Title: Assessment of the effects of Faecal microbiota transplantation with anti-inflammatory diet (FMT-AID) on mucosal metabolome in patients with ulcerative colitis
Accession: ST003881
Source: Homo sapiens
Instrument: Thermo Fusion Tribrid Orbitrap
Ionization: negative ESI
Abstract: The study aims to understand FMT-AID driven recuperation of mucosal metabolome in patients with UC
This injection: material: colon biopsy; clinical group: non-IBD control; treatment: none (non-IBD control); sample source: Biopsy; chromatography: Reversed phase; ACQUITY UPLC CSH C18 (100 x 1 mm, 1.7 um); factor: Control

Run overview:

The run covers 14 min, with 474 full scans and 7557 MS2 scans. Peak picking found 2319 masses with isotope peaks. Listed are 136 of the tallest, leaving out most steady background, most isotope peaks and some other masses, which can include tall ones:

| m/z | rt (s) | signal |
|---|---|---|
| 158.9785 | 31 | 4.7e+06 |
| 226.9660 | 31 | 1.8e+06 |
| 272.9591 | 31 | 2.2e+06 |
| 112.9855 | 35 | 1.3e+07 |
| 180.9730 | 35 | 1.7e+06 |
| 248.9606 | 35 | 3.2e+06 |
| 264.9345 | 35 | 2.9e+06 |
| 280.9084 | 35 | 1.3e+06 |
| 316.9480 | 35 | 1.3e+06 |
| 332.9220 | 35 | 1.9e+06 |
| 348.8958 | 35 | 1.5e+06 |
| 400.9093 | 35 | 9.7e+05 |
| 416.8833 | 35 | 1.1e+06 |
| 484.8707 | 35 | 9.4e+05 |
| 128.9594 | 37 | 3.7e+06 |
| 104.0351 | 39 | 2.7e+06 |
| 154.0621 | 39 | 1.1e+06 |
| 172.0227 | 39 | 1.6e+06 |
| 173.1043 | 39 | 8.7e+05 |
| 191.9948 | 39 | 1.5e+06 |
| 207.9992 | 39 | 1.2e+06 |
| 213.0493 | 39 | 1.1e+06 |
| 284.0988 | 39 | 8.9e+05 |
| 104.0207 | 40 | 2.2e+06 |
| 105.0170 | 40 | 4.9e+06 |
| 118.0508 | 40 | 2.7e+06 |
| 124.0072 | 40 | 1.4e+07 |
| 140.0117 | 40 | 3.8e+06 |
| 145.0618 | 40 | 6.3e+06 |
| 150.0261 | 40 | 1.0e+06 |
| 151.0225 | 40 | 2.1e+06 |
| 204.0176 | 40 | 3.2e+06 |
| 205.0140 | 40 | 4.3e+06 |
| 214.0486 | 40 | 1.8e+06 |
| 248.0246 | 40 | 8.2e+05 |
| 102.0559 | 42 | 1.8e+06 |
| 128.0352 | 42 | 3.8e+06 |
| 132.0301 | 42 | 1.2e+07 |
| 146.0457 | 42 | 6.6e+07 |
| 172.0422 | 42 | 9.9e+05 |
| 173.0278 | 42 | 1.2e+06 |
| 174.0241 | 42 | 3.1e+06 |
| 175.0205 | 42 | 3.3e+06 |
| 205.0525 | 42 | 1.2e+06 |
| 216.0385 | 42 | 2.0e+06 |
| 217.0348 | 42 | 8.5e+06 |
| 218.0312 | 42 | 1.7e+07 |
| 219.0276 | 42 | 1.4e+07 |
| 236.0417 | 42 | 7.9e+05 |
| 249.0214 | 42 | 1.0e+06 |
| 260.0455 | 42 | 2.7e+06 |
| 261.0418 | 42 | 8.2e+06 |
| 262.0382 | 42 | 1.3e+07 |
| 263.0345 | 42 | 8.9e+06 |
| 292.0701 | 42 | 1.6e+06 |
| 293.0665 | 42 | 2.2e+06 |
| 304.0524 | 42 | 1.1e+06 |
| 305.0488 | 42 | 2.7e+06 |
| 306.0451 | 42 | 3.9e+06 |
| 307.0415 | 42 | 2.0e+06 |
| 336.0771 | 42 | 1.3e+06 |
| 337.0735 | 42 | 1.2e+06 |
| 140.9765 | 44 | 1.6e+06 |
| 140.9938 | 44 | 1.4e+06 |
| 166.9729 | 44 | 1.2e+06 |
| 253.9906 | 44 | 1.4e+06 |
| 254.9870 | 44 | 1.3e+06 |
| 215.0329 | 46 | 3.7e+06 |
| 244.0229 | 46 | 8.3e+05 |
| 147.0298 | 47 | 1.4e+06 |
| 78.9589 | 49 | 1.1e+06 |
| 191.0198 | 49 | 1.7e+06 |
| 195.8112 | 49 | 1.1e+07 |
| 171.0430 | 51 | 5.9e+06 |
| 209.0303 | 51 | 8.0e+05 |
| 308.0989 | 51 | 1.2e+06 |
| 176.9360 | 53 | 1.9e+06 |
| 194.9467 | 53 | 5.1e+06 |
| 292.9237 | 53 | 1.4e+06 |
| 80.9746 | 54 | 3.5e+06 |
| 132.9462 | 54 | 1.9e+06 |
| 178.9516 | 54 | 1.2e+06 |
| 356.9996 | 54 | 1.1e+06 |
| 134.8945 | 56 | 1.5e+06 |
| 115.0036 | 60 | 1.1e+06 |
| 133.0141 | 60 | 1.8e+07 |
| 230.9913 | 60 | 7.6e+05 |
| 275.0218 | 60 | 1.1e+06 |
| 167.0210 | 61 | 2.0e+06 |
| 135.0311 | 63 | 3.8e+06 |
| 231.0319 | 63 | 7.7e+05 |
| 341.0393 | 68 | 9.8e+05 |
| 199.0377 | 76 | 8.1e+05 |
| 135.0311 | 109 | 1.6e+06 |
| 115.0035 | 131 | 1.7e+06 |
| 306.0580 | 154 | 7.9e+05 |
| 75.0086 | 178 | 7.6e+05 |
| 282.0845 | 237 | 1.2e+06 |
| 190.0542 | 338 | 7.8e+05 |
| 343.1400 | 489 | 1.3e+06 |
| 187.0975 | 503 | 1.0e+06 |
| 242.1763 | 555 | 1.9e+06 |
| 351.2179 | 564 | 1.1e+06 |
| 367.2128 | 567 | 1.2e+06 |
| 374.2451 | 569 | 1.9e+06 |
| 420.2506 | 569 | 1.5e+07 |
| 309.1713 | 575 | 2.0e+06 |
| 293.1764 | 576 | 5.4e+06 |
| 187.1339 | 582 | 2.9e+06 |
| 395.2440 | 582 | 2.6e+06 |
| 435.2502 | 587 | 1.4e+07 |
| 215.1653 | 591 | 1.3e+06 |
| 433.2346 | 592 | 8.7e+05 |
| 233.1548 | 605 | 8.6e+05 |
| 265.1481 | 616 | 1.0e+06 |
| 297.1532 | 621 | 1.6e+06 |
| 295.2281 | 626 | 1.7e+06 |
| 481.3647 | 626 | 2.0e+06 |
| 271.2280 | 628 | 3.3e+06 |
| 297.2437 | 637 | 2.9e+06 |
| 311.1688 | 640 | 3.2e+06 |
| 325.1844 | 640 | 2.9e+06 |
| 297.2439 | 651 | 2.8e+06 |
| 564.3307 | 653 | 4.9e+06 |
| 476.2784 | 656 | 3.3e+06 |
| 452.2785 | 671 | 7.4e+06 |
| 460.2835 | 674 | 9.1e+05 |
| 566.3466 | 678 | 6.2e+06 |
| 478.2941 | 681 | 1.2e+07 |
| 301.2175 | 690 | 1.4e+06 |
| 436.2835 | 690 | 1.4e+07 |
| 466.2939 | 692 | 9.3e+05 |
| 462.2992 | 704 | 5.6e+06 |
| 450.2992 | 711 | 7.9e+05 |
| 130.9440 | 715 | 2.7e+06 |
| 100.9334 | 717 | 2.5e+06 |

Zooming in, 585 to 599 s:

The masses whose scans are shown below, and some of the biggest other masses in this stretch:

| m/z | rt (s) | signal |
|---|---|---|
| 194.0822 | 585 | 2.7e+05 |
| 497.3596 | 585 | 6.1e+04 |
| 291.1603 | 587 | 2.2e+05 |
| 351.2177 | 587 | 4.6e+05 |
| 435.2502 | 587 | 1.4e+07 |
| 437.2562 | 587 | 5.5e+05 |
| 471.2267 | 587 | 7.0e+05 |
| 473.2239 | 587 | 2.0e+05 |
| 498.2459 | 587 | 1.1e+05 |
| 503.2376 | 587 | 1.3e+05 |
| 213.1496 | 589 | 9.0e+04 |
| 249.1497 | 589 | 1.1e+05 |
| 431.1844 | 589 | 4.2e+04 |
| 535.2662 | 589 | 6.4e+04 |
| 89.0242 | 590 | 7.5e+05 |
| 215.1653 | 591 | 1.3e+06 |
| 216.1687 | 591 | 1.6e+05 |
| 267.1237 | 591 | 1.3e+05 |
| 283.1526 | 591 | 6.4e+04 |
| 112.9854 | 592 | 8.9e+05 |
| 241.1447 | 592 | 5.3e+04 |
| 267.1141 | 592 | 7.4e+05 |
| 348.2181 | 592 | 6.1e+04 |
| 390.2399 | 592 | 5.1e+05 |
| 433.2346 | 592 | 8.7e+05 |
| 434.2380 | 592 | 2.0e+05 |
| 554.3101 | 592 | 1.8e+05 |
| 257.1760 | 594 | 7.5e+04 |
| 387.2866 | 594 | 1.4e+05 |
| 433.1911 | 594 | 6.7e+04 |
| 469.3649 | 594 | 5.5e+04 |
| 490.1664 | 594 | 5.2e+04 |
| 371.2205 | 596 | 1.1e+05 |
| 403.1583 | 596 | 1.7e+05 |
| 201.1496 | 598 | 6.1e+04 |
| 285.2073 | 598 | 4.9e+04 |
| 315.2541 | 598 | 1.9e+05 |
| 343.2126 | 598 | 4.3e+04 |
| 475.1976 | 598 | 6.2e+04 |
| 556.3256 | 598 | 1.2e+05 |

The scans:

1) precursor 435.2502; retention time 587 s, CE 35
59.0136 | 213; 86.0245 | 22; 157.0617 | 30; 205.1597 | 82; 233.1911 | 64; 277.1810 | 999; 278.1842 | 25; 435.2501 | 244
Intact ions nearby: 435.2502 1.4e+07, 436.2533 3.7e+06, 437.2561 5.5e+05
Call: Likely formula C23H36N2O6 ([M-H]-, ion C23H35N2O6-). (p = 0.97). Class: Carboxylic acids and derivatives.
Fragment ions: 59.0136 C2H3O2-; 205.1597 C14H21O-; 233.1911 C16H25O-; 277.1810 C17H25O3-; 435.2501 precursor
Possible structures for C23H36N2O6 [M-H]- (probability): CC(C)(C)c1cc(CCC(=O)OCCNC(=O)C(=O)NCCO)cc(C(C)(C)C)c1O (in silico), p=0.22; not listed, p=0.78

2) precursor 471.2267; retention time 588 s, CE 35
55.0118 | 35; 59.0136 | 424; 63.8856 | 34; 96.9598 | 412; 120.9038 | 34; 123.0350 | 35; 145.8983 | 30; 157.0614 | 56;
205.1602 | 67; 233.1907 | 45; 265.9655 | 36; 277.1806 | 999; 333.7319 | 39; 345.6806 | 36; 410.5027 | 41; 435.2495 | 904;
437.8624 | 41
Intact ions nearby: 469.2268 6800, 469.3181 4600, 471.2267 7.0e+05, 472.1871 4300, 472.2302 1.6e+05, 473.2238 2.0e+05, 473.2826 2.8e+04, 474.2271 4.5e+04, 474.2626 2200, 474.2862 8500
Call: Appears at about the same time as scan 1, and the two masses fit one molecule, C23H36N2O6, as [M-H]- there and [M+Cl]- here. That would make the ion C23H36ClN2O6-.
Fragment ions: 59.0136 C2H3O2-; 157.0614 C6H9N2O3-; 205.1602 C14H21O-; 233.1907 C16H25O-; 277.1806 C17H25O3-; 435.2495 C23H35N2O6- (HCl lost)
Possible structures for C23H36N2O6 [M+Cl]- (probability): CC(C)(C)c1cc(CCC(=O)OCCNC(=O)C(=O)NCCO)cc(C(C)(C)C)c1O (in silico), p=0.21; not listed, p=0.79

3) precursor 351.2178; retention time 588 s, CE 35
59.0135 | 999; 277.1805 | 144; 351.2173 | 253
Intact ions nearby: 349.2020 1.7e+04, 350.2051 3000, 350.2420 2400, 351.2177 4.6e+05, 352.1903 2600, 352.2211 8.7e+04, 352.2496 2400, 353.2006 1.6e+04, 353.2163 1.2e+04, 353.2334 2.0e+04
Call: Ion formula C20H31O5-; adduct and structure open. (p = 1.00).
Fragment ions: 59.0135 C2H3O2-; 277.1805 C17H25O3- (C3H6O2 lost); 351.2173 precursor

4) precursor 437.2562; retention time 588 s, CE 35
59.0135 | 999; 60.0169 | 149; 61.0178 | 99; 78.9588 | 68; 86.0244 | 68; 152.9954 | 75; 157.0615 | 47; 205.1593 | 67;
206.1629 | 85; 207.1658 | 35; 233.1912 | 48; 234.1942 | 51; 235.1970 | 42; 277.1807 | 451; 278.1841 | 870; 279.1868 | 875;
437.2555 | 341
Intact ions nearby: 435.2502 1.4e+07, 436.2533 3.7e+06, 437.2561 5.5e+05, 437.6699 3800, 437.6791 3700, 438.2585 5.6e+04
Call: Unknown.

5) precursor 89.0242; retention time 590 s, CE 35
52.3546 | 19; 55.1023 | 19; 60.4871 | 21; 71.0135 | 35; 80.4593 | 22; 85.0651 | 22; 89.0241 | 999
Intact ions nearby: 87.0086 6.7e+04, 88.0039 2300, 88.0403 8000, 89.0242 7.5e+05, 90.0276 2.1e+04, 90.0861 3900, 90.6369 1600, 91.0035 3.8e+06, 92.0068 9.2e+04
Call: Ion formula C3H5O3-; adduct and structure open. This scan alone may not settle the call.

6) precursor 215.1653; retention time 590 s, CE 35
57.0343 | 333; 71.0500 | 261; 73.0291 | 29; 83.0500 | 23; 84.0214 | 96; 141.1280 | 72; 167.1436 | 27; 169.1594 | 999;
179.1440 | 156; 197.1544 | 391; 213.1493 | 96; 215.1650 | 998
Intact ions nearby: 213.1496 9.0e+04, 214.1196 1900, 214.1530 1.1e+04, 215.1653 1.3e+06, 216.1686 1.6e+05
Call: Ion formula C12H23O3-; adduct and structure open. (p = 1.00).
Fragment ions: 57.0343 C3H5O-; 71.0500 C4H7O-; 141.1280 C9H17O- (C3H6O2 lost); 169.1594 C11H21O- (CH2O2 lost); 179.1440 C12H19O- (2 H2O lost); 197.1544 C12H21O2- (H2O lost); 215.1650 precursor

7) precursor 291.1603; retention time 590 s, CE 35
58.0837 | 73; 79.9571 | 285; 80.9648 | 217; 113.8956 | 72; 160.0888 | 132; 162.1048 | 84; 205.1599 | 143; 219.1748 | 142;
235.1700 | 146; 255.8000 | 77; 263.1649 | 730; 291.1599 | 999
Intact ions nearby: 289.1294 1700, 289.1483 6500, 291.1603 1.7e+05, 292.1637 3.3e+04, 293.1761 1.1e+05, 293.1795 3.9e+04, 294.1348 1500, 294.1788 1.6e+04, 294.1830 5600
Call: Likely formula C17H24O4 ([M-H]-, ion C17H23O4-). (p = 0.95).
Fragment ions: 160.0888 C11H12O-•; 162.1048 C11H14O-•; 205.1599 C14H21O- (C3H2O3 lost); 219.1748 C15H23O- (C2O3 lost); 235.1700 C15H23O2- (C2O2 lost); 263.1649 C16H23O3- (CO lost); 291.1599 precursor
Possible structures for C17H24O4 [M-H]- (probability): 3-(3,5-ditert-butyl-4-hydroxyphenyl)-2-oxopropanoic acid, CC(C)(C)c1cc(CC(=O)C(=O)O)cc(C(C)(C)C)c1O, p=0.28; not listed, p=0.72

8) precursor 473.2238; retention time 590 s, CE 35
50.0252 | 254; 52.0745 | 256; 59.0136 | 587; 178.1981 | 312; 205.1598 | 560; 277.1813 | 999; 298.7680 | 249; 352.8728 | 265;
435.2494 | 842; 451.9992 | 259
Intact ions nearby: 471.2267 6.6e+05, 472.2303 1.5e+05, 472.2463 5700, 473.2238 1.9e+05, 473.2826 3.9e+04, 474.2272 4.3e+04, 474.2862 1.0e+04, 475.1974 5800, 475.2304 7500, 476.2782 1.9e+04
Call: Likely formula C23H36N2O6 ([M+Cl]-, ion C23H36ClN2O6-). The selected precursor is its M+2 isotope peak. (p = 0.78)

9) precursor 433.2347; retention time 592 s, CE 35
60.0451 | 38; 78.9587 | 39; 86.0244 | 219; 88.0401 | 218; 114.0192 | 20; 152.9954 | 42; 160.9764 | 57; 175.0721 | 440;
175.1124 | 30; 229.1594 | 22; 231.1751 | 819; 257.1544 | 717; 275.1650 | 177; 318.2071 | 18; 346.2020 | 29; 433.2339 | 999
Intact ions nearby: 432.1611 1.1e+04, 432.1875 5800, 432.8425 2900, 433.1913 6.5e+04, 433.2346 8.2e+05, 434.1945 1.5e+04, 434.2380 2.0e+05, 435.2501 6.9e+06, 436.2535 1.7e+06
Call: Tentative composition C23H33N2O6-. (p = 0.84).
Fragment ions: 60.0451 C2H6NO-; 86.0244 C3H4NO2-; 88.0401 C3H6NO2-; 175.0721 C6H11N2O4-; 231.1751 C16H23O-; 257.1544 C17H21O2-; 275.1650 C17H23O3-; 433.2339 precursor

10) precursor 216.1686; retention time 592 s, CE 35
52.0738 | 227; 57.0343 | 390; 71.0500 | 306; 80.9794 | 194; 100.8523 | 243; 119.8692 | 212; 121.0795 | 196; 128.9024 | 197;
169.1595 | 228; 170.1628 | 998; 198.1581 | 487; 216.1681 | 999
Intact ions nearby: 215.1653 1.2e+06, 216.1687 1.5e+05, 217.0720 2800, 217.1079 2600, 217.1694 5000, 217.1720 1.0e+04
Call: Ion formula C12H23O3-; adduct and structure open. The selected precursor is its M+1 isotope peak.

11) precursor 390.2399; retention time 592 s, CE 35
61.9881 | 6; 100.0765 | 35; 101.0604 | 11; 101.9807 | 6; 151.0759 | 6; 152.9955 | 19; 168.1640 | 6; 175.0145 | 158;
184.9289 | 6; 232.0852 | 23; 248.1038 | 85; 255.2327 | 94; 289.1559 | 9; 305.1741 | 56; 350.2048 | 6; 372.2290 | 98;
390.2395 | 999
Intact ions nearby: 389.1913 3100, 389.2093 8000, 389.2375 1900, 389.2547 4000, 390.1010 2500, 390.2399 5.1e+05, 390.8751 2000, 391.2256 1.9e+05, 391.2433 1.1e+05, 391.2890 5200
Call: Likely formula C21H33N3O4 ([M-H]-, ion C21H32N3O4-). (p = 0.88).
Fragment ions: 100.0765 C5H10NO-; 101.0604 C5H9O2-; 232.0852 C12H12N2O3-•; 248.1038 C12H14N3O3-; 289.1559 C16H21N2O3-; 305.1741 C18H25O4- (C3H7N3 lost); 372.2290 C21H30N3O3- (H2O lost); 390.2395 precursor
Possible structures for C21H33N3O4 [M-H]- (probability): CC(C)(C)C(=O)Nc1cc(NC(=O)C(C)(C)C)c(O)c(NC(=O)C(C)(C)C)c1 (in silico), p=0.14; CC(C)(C)NC(=O)c1cc(NC(=O)C(C)(C)C)c(O)c(NC(=O)C(C)(C)C)c1, p=0.06; CC(C)(C)NC(=O)c1cc(NC(=O)C(C)(C)C)cc(NC(=O)C(C)(C)C)c1O, p=0.03; not listed, p=0.77

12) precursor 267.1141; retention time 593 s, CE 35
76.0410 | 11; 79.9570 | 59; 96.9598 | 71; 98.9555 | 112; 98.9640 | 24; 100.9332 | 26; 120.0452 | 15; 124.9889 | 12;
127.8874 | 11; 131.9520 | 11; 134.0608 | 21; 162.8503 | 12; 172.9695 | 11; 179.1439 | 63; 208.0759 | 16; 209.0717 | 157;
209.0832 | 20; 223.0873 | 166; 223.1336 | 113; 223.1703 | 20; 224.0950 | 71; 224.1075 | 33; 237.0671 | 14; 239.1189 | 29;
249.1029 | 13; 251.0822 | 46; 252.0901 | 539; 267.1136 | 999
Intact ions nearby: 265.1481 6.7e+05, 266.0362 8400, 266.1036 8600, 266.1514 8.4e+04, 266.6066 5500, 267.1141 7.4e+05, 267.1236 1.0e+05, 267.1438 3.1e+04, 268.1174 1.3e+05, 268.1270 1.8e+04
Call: Likely formula C16H16N2O2 ([M-H]-, ion C16H15N2O2-). (p = 0.98).
Fragment ions: 209.0717 C13H9N2O- (C3H6O lost); 223.0873 C14H11N2O- (C2H4O lost); 224.0950 C14H12N2O-•; 224.1075 C15H14NO- (HNCO lost); 239.1189 C15H15N2O- (CO lost); 251.0822 C15H11N2O2- (CH4 lost); 252.0901 C15H12N2O2-•; 267.1136 precursor
Possible structures for C16H16N2O2 [M-H]- (probability): CC1=CC(C)=NC1=C1C(=O)C(c2[nH]c(C)cc2C)C1=O, p=0.24; CC1=CC(C)N2C(=O)C3=C4C(C)=CC(C)N4C(=O)C3=C12, p=0.14; C=C1C=C(C)c2cc3c(C)cc(O)nc3c(O)c2N1C, p=0.04; not listed, p=0.58

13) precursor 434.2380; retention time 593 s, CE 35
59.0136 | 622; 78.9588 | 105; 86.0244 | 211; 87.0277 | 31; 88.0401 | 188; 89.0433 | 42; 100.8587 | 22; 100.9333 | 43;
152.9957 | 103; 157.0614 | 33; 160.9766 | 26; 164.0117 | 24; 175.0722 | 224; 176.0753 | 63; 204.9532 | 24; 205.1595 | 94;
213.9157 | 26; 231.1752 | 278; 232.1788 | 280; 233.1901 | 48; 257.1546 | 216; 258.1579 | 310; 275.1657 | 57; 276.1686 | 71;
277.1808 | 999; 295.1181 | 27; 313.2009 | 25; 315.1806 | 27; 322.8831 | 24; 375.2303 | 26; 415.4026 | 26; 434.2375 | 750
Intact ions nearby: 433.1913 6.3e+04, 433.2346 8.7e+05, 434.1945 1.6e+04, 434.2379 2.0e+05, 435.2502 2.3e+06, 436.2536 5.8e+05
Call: Likely formula C23H34N2O6 ([M-H]-, ion C23H33N2O6-). The selected precursor is its M+1 isotope peak. (p = 0.78)

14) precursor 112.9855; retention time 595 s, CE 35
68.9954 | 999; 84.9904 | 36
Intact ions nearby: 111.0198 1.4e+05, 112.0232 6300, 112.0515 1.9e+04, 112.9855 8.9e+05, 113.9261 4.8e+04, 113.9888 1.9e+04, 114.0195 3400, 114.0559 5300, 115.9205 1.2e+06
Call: [M-H]- of C2HF3O2, probably Trifluoroacetic acid, O=C(O)C(F)(F)F. (p = 0.81). Class: Carboxylic acids and derivatives.
Fragment ions: 68.9954 CF3- (CO2 lost)
Possible structures for C2HF3O2 [M-H]- (probability): Trifluoroacetic acid, O=C(O)C(F)(F)F, p=0.81; not listed, p=0.19

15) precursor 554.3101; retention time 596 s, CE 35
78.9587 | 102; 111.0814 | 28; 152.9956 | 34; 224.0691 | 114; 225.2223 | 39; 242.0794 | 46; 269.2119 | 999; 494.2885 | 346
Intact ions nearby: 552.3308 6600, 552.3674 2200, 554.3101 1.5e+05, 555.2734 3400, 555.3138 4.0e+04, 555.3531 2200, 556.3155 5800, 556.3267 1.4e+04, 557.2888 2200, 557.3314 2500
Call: Tentatively the lipid LPC 16:1;O (C24H48NO8P, [M+HCOO]-). (p = 0.80).
Fragment ions: 78.9587 O3P-; 224.0691 C7H15NO5P-; 242.0794 C7H17NO6P-; 269.2119 C16H29O3-; 494.2885 C23H45NO8P- (C2H4O2 lost)

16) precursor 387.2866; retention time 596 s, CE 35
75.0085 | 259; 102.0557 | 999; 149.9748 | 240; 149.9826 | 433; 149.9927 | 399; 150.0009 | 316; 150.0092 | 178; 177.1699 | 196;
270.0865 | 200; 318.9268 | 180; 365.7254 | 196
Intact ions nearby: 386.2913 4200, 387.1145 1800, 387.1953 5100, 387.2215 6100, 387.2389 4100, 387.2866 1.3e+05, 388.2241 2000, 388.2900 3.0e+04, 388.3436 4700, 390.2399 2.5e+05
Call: Tentative composition C20H39N2O5-. This scan alone may not settle the call. Some main peaks are unassigned, so the spectrum may be mixed.

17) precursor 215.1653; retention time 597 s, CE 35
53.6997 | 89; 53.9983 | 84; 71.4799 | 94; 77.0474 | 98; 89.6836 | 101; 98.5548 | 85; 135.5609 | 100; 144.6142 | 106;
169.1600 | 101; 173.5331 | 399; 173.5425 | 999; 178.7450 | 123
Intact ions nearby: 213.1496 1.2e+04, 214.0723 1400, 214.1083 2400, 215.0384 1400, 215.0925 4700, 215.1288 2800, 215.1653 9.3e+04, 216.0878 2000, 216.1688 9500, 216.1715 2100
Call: Ion formula C12H23O3-; adduct and structure open. Some main peaks are unassigned, so the spectrum may be mixed.

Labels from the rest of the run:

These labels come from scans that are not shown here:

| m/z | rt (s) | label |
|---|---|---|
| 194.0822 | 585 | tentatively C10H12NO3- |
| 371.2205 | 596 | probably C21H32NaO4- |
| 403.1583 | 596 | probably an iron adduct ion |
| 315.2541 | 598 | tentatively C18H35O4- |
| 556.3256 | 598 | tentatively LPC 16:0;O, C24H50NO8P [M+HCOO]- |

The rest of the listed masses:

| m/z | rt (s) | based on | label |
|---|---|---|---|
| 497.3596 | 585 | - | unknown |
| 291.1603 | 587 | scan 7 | probably C17H24O4 [M-H]- |
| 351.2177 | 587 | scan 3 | C20H31O5- |
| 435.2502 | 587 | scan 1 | probably C23H36N2O6 [M-H]- |
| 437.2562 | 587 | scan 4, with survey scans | probably an isotope peak of 435.2502 |
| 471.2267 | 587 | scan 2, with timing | probably [M+Cl]- of the molecule that gives 435.2502 (C23H36N2O6) |
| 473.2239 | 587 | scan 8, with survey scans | probably an isotope peak of 471.2267 |
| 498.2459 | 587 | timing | probably [M+NO3]- of the molecule that gives 435.2502 (C23H36N2O6) |
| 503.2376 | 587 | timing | probably [M-H+HCOONa]- of the molecule that gives 435.2502 (C23H36N2O6) |
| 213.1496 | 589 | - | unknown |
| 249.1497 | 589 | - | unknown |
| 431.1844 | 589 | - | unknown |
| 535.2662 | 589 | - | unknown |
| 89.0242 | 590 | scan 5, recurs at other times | probably C3H5O3- (perhaps background, or a peak's tail) |
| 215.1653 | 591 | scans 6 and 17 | C12H23O3- |
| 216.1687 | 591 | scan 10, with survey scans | probably an isotope peak of 215.1653 |
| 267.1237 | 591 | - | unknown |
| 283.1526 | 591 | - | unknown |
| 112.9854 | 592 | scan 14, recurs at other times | likely Trifluoroacetic acid, C2HF3O2 [M-H]-, usually a lab contaminant (perhaps background, or a peak's tail) |
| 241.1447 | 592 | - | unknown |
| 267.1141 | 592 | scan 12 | probably C16H16N2O2 [M-H]- |
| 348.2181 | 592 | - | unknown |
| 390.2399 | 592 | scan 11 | probably C21H33N3O4 [M-H]- |
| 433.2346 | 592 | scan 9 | tentatively C23H33N2O6- |
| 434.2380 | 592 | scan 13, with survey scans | probably an isotope peak of 433.2346 |
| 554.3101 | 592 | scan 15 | tentatively LPC 16:1;O, C24H48NO8P [M+HCOO]- |
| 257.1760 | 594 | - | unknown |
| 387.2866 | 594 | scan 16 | tentatively C20H39N2O5- (the spectrum may be mixed) |
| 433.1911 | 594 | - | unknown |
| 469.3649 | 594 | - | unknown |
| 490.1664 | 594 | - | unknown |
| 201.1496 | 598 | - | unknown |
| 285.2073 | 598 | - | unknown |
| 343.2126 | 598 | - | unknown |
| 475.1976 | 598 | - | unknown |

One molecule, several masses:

- At 587 s, 4 masses probably come from one molecule, C23H36N2O6: 435.2502 [M-H]-, 471.2267 [M+Cl]-, 498.2459 [M+NO3]- and 503.2376 [M-H+HCOONa]-.